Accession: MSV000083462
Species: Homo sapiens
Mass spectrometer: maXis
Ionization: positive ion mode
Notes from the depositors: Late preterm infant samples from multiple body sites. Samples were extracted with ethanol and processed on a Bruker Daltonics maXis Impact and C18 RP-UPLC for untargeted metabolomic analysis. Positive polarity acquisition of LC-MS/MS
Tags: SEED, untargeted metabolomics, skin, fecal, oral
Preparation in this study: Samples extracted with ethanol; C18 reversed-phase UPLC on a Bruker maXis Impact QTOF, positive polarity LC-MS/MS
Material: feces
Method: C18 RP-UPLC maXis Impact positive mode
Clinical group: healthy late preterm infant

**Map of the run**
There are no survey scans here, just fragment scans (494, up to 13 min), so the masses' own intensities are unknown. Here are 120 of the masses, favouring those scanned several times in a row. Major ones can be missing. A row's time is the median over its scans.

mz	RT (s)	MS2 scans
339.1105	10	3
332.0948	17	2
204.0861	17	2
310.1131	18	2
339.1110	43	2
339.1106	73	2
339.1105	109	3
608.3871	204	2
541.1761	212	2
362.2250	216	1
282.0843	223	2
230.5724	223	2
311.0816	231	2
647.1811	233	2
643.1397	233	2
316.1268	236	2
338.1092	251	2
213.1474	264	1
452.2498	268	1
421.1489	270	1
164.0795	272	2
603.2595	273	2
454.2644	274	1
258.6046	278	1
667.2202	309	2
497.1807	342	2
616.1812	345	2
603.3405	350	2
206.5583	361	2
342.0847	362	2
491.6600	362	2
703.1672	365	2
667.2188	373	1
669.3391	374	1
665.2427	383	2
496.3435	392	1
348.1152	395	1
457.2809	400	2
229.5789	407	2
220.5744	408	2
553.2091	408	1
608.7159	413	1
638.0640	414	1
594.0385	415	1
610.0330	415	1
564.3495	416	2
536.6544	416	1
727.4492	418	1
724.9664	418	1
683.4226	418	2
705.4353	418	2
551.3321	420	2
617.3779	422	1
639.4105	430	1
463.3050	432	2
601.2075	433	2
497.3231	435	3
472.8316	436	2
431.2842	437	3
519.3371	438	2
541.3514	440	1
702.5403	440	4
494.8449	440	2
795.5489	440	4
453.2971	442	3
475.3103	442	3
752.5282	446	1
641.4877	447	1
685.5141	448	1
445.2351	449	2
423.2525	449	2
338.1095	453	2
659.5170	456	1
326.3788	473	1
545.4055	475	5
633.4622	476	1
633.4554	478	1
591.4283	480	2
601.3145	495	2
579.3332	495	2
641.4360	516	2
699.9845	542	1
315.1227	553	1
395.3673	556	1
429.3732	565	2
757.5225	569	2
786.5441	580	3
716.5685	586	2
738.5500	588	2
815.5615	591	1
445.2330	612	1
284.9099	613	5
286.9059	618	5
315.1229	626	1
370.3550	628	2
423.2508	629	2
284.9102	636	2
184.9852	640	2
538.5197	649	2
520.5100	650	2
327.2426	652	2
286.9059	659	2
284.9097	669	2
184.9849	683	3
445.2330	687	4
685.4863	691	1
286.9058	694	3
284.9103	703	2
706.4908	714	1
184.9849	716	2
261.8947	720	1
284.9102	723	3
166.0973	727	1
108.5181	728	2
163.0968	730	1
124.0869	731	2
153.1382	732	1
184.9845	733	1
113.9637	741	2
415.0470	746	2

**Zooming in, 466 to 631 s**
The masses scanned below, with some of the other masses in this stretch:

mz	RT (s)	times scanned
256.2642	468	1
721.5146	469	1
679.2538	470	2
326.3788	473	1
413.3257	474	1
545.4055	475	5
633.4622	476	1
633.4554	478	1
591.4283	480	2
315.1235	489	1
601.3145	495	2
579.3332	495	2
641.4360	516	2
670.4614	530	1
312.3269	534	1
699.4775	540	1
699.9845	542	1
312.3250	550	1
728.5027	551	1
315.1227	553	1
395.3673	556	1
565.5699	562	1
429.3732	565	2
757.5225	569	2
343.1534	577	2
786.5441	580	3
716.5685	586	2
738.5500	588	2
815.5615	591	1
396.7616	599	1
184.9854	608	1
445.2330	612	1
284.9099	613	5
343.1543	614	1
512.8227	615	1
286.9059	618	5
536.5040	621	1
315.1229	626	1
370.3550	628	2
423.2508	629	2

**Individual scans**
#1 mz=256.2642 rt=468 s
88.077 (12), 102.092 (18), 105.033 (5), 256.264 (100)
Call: C16H34NO+; most likely C16H33NO as [M+H]+. No structure assigned. A better scan would help confirm this.
Possible structures for C16H33NO [M+H]+ (probability): Palmitamide, CCCCCCCCCCCCCCCC(N)=O: 29%; not listed: 71%
Fragment ions: 88.077 C4H10NO+; 102.092 C5H12NO+; 256.264 C16H34NO+ precursor

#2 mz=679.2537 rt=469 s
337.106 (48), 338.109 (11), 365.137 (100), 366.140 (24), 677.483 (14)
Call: Formula candidates: C40H39O10+, score 0.13.

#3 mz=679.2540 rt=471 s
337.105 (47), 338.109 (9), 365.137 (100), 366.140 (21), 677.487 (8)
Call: Formula candidates: C40H39O10+, score 0.18.

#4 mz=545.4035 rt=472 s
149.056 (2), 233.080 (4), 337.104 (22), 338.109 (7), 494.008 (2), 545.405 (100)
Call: Best ion formula, uncertain: C28H58NaO8+. Another ion of the same compound would help confirm this.

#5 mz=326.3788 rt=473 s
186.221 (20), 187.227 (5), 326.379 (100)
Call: [M]+ of C22H48N: Didecyl-dimethylammonium, CCCCCCCCCC[N+](C)(C)CCCCCCCCCC, or an isomer much like it. Likely class: Organonitrogen compounds.
Fragment ions: 186.221 C12H28N+; 326.379 C22H48N+ precursor

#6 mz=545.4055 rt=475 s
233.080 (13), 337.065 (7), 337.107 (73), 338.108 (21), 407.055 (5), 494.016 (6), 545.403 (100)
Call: Best ion formula, uncertain: C28H58NaO8+. Another ion of the same compound would help confirm this.

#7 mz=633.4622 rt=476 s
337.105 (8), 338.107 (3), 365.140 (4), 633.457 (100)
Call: Best ion formula, uncertain: C32H66NaO10+. Another ion of the same compound would help confirm this.

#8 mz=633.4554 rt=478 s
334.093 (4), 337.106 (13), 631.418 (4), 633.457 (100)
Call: The ion is C32H66NaO10+. Another ion of the same compound would help confirm this.

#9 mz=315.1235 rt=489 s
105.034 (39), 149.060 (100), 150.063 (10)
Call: [M+H]+ of C18H18O5; probably Diethylene glycol dibenzoate, O=C(OCCOCCOC(=O)c1ccccc1)c1ccccc1 or a near isomer.
Possible structures for C18H18O5 [M+H]+ (probability): Diethylene glycol dibenzoate, O=C(OCCOCCOC(=O)c1ccccc1)c1ccccc1: 42%; not listed: 58%
Fragment ions: 105.034 C7H5O+; 149.060 C9H9O2+

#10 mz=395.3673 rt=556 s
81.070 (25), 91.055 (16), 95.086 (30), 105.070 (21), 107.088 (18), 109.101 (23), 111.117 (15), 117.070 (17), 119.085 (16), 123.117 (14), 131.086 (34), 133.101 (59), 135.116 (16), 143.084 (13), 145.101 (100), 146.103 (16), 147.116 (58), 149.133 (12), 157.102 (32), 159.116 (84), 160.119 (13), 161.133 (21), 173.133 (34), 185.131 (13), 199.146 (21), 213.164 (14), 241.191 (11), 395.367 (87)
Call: Best ion formula, uncertain: C29H47+. Likely class: Steroids and steroid derivatives.
Possible structures (probability): Ikshusterol, CCC(CCC(C)C1CCC2C3C(O)C=C4CC(O)CCC4(C)C3CCC12C)C(C)C as [M+H-2H2O]+: 19%; Stigmast-4-ene-3,6-diol, CCC(CCC(C)C1CCC2C3CC(O)C4=CC(O)CCC4(C)C3CCC12C)C(C)C as [M+H-2H2O]+: 4%; CCC(CCC(C)C1CCC2C3C=CC4=CC=CCC4(C)C3CCC12C)C(C)C as [M+H]+: 4%; not listed: 73%
Fragment ions: 81.070 C6H9+; 91.055 C7H7+; 95.086 C7H11+; 105.070 C8H9+; 109.101 C8H13+; 111.117 C8H15+; 117.070 C9H9+; 119.085 C9H11+; 123.117 C9H15+; 131.086 C10H11+; 133.101 C10H13+; 135.116 C10H15+; 143.084 C11H11+; 145.101 C11H13+; 147.116 C11H15+; 149.133 C11H17+; 157.102 C12H13+; 159.116 C12H15+; 161.133 C12H17+; 173.133 C13H17+; 185.131 C14H17+; 199.146 C15H19+; 213.164 C16H21+; 395.367 C29H47+ precursor

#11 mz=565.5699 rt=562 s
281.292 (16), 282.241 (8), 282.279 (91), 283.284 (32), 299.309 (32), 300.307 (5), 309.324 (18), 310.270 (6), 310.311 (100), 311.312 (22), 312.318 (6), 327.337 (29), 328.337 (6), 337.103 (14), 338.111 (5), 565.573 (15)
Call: Tentatively N-[2-(hexadecanoylamino)ethyl]octadecanamide, CCCCCCCCCCCCCCCCCC(=O)NCCNC(=O)CCCCCCCCCCCCCCC or a related isomer (C36H72N2O2, [M+H]+). A better scan would help confirm this.
Fragment ions: 281.292 C18H37N2+; 282.241 C17H32NO2+; 282.279 C18H36NO+; 299.309 C18H39N2O+; 309.324 C20H41N2+; 310.311 C20H40NO+; 327.337 C20H43N2O+; 565.573 C36H73N2O2+ precursor

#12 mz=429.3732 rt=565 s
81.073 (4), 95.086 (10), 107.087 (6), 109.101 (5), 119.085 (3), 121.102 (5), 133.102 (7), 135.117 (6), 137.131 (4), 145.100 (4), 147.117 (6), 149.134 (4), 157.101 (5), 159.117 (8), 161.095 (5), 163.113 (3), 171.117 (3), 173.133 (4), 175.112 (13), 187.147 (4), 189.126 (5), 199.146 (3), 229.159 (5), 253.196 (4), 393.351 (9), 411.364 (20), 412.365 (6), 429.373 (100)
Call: Tentatively CCC(CCC(C)C1CCC2C3C(=O)C=C4CC(O)CCC4(C)C3CCC12C)C(C)C or a related isomer (C29H48O2, [M+H]+). Likely class: Steroids and steroid derivatives.
Possible structures for C29H48O2 [M+H]+ (probability): CCC(CCC(C)C1CCC2C3C(=O)C=C4CC(O)CCC4(C)C3CCC12C)C(C)C: 24%; 6alpha-hydroxystigmast-4-en-3-one, CCC(CCC(C)C1CCC2C3CC(O)C4=CC(=O)CCC4(C)C3CCC12C)C(C)C: 10%; CCC(CCC(C)C1CCC2C3C(C=O)=C4CC(O)CCC4(C)C3CCC12C)C(C)C: 5%; not listed: 61%
Fragment ions: 95.086 C7H11+; 107.087 C8H11+; 109.101 C8H13+; 119.085 C9H11+; 121.102 C9H13+; 133.102 C10H13+; 135.117 C10H15+; 137.131 C10H17+; 145.100 C11H13+; 147.117 C11H15+; 149.134 C11H17+; 157.101 C12H13+; 159.117 C12H15+; 161.095 C11H13O+; 163.113 C11H15O+; 171.117 C13H15+; 173.133 C13H17+; 175.112 C12H15O+; 187.147 C14H19+; 189.126 C13H17O+; 199.146 C15H19+; 229.159 C16H21O+; 393.351 C29H45+ (loss of 2 H2O); 411.364 C29H47O+ (loss of H2O); 429.373 C29H49O2+ precursor

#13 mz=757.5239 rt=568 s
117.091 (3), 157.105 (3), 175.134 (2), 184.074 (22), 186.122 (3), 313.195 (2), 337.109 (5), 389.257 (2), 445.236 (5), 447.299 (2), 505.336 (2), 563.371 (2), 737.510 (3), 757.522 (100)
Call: Best ion formula, uncertain: C42H75N2NaO6P+. Another ion of the same compound would help confirm this.
Fragment ions: 117.091 C6H13O2+; 757.522 C42H75N2NaO6P+ precursor

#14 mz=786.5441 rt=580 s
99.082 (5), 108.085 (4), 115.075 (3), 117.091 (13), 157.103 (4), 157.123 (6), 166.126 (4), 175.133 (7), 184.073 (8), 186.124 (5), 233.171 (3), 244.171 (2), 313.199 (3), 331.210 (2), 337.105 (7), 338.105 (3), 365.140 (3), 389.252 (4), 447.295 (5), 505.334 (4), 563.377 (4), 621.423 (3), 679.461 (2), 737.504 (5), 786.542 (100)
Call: Likely the lipid PC O-36:6 (C44H78NO7P, [M+Na]+). Another ion of the same compound would help confirm this.
Fragment ions: 99.082 C6H11O+; 115.075 C6H11O2+; 117.091 C6H13O2+; 157.103 C12H13+; 157.123 C9H17O2+; 175.133 C9H19O3+; 186.124 C11H17NNa+; 244.171 C16H22NO+; 786.542 C44H78NNaO7P+ precursor

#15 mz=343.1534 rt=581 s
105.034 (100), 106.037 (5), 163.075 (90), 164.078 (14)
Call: Tentatively Di(propylene glycol) dibenzoate, CC(COCC(C)OC(=O)c1ccccc1)OC(=O)c1ccccc1 (C20H22O5, [M+H]+). Likely class: Benzene and substituted derivatives.
Possible structures for C20H22O5 [M+H]+ (probability): Di(propylene glycol) dibenzoate, CC(COCC(C)OC(=O)c1ccccc1)OC(=O)c1ccccc1: 61%; 2-(2-benzoyloxypropoxy)propyl benzoate, CC(COC(=O)c1ccccc1)OCC(C)OC(=O)c1ccccc1: 11%; 3-(3-benzoyloxypropoxy)propyl benzoate, O=C(OCCCOCCCOC(=O)c1ccccc1)c1ccccc1: 10%; 2-(1-benzoyloxypropan-2-yloxy)propyl benzoate, CC(COC(=O)c1ccccc1)OC(C)COC(=O)c1ccccc1: 9%; not listed: 9%
Fragment ions: 105.034 C7H5O+; 163.075 C10H11O2+

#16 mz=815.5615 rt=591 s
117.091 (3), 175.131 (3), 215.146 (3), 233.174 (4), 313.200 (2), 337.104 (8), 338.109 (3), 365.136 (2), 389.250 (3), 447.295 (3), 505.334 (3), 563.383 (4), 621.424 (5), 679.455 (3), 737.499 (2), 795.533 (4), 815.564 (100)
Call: Best ion formula, uncertain: C46H81NaO8P+. Another ion of the same compound would help confirm this.
Fragment ions: 117.091 C6H13O2+; 175.131 C9H19O3+; 233.174 C12H25O4+; 815.564 C46H81NaO8P+ precursor

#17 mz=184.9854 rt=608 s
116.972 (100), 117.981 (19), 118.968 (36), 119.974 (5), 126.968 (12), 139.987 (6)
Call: Likely inorganic or metal-containing ion.

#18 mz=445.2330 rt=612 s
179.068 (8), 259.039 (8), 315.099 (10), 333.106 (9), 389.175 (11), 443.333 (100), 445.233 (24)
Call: The ion is C20H39NaO7P+. Another ion of the same compound would help confirm this. Some main peaks are unassigned, so the spectrum may be mixed.

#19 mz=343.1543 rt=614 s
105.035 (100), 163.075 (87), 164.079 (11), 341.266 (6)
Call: Tentatively Di(propylene glycol) dibenzoate, CC(COCC(C)OC(=O)c1ccccc1)OC(=O)c1ccccc1 (C20H22O5, [M+H]+). Likely class: Benzene and substituted derivatives.
Possible structures for C20H22O5 [M+H]+ (probability): Di(propylene glycol) dibenzoate, CC(COCC(C)OC(=O)c1ccccc1)OC(=O)c1ccccc1: 60%; 2-(2-benzoyloxypropoxy)propyl benzoate, CC(COC(=O)c1ccccc1)OCC(C)OC(=O)c1ccccc1: 11%; 3-(3-benzoyloxypropoxy)propyl benzoate, O=C(OCCCOCCCOC(=O)c1ccccc1)c1ccccc1: 10%; 2-(1-benzoyloxypropan-2-yloxy)propyl benzoate, CC(COC(=O)c1ccccc1)OC(C)COC(=O)c1ccccc1: 9%; not listed: 10%
Fragment ions: 105.035 C7H5O+; 163.075 C10H11O2+

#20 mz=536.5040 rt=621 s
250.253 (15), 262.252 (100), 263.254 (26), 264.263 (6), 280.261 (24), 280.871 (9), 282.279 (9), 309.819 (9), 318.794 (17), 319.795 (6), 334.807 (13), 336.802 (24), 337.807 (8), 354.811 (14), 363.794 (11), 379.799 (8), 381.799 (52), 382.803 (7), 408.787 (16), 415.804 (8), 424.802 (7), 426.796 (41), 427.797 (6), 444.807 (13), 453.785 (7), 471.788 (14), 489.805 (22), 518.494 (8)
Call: The ion is C34H66NO3+. A better scan would help confirm this. Some main peaks are unassigned, so the spectrum may be mixed.

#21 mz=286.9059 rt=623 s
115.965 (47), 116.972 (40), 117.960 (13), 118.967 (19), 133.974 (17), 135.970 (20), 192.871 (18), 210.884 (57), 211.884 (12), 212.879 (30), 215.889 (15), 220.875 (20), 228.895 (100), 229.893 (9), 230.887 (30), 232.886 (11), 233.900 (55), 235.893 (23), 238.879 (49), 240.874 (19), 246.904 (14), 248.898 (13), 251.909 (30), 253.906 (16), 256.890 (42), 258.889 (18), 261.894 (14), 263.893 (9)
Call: Likely inorganic or metal-containing ion.

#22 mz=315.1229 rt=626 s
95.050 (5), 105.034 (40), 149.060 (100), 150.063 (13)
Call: [M+H]+ of C18H18O5; probably Diethylene glycol dibenzoate, O=C(OCCOCCOC(=O)c1ccccc1)c1ccccc1 or a near isomer.
Possible structures for C18H18O5 [M+H]+ (probability): Diethylene glycol dibenzoate, O=C(OCCOCCOC(=O)c1ccccc1)c1ccccc1: 42%; not listed: 58%
Fragment ions: 95.050 C6H7O+; 105.034 C7H5O+; 149.060 C9H9O2+

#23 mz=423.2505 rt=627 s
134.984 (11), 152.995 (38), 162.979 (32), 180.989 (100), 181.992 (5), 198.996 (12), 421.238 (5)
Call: C20H40O7P+; most likely C20H39O7P as [M+H]+. No structure assigned. A better scan would help confirm this.
Possible structures for C20H39O7P [M+H]+ (probability): dibutyl 2-dibutoxyphosphorylbutanedioate, CCCCOC(=O)CC(C(=O)OCCCC)P(=O)(OCCCC)OCCCC: 26%; (1,4-dioctoxy-1,4-dioxobutan-2-yl)phosphonic acid, CCCCCCCCOC(=O)CC(C(=O)OCCCCCCCC)P(=O)(O)O: 10%; not listed: 64%
Fragment ions: 134.984 C3H4O4P+; 152.995 C3H6O5P+; 162.979 C4H4O5P+; 180.989 C4H6O6P+

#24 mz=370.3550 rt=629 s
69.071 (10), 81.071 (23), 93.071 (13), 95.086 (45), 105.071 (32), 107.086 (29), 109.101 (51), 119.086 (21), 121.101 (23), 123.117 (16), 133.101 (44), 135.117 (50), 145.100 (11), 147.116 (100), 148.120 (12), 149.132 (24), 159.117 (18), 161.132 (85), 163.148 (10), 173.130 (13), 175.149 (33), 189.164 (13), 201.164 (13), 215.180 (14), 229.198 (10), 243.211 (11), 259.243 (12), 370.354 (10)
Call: Best ion formula, uncertain: C27H45+. What was isolated is the M+1 isotope of that ion.

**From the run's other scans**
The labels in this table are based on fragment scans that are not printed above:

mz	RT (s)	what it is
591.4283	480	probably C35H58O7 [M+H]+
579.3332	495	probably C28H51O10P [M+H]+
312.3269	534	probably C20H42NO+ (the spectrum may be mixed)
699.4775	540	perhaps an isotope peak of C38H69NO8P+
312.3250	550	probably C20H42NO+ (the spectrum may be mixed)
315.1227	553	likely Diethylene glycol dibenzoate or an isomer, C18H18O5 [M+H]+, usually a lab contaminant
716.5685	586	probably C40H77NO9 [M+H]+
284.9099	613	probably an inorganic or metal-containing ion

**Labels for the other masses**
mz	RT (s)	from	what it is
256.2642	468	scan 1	probably C16H33NO [M+H]+
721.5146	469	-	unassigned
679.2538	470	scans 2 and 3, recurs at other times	unassigned (perhaps background, or a peak's tail)
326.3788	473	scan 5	Didecyl-dimethylammonium or an isomer, C22H48N [M]+, usually a lab contaminant
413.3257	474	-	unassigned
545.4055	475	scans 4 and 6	tentatively C28H58NaO8+
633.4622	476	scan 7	tentatively C32H66NaO10+
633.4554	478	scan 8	probably C32H66NaO10+
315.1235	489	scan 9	likely Diethylene glycol dibenzoate or an isomer, C18H18O5 [M+H]+, usually a lab contaminant
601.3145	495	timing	probably [M+Na]+ of the molecule that gives 579.3332 (C28H51O10P)
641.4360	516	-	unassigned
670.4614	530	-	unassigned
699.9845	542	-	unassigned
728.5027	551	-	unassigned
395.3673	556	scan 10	tentatively C29H47+
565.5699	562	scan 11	tentatively N-[2-(hexadecanoylamino)ethyl]octadecanamide or an isomer, C36H72N2O2 [M+H]+, usually a lab contaminant
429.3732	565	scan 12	tentatively CCC(CCC(C)C1CCC2C3C(=O)C=C4CC(O)CCC4(C)C3CCC12C)C(C)C or an isomer, C29H48O2 [M+H]+
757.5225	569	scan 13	tentatively C42H75N2NaO6P+
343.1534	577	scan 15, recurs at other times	tentatively Di(propylene glycol) dibenzoate, C20H22O5 [M+H]+, usually a lab contaminant (perhaps background, or a peak's tail)
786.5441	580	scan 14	likely PC O-36:6, C44H78NO7P [M+Na]+
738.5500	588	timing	probably [M+Na]+ of the molecule that gives 716.5685 (C40H77NO9)
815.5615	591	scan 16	tentatively C46H81NaO8P+
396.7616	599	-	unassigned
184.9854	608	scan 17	probably an inorganic or metal-containing ion
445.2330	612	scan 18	probably C20H39NaO7P+ (the spectrum may be mixed)
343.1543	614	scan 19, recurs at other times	tentatively Di(propylene glycol) dibenzoate, C20H22O5 [M+H]+, usually a lab contaminant (perhaps background, or a peak's tail)
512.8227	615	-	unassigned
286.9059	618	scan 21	probably an inorganic or metal-containing ion
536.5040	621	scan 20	probably C34H66NO3+ (the spectrum may be mixed)
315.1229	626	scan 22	likely Diethylene glycol dibenzoate or an isomer, C18H18O5 [M+H]+, usually a lab contaminant
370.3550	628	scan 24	perhaps an isotope peak of C27H45+
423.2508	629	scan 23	probably C20H39O7P [M+H]+

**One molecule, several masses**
- At 495 s, 2 masses probably come from one molecule, C28H51O10P: 579.3332 [M+H]+ and 601.3145 [M+Na]+.
- At 586 s, 2 masses probably come from one molecule, C40H77NO9: 716.5685 [M+H]+ and 738.5500 [M+Na]+.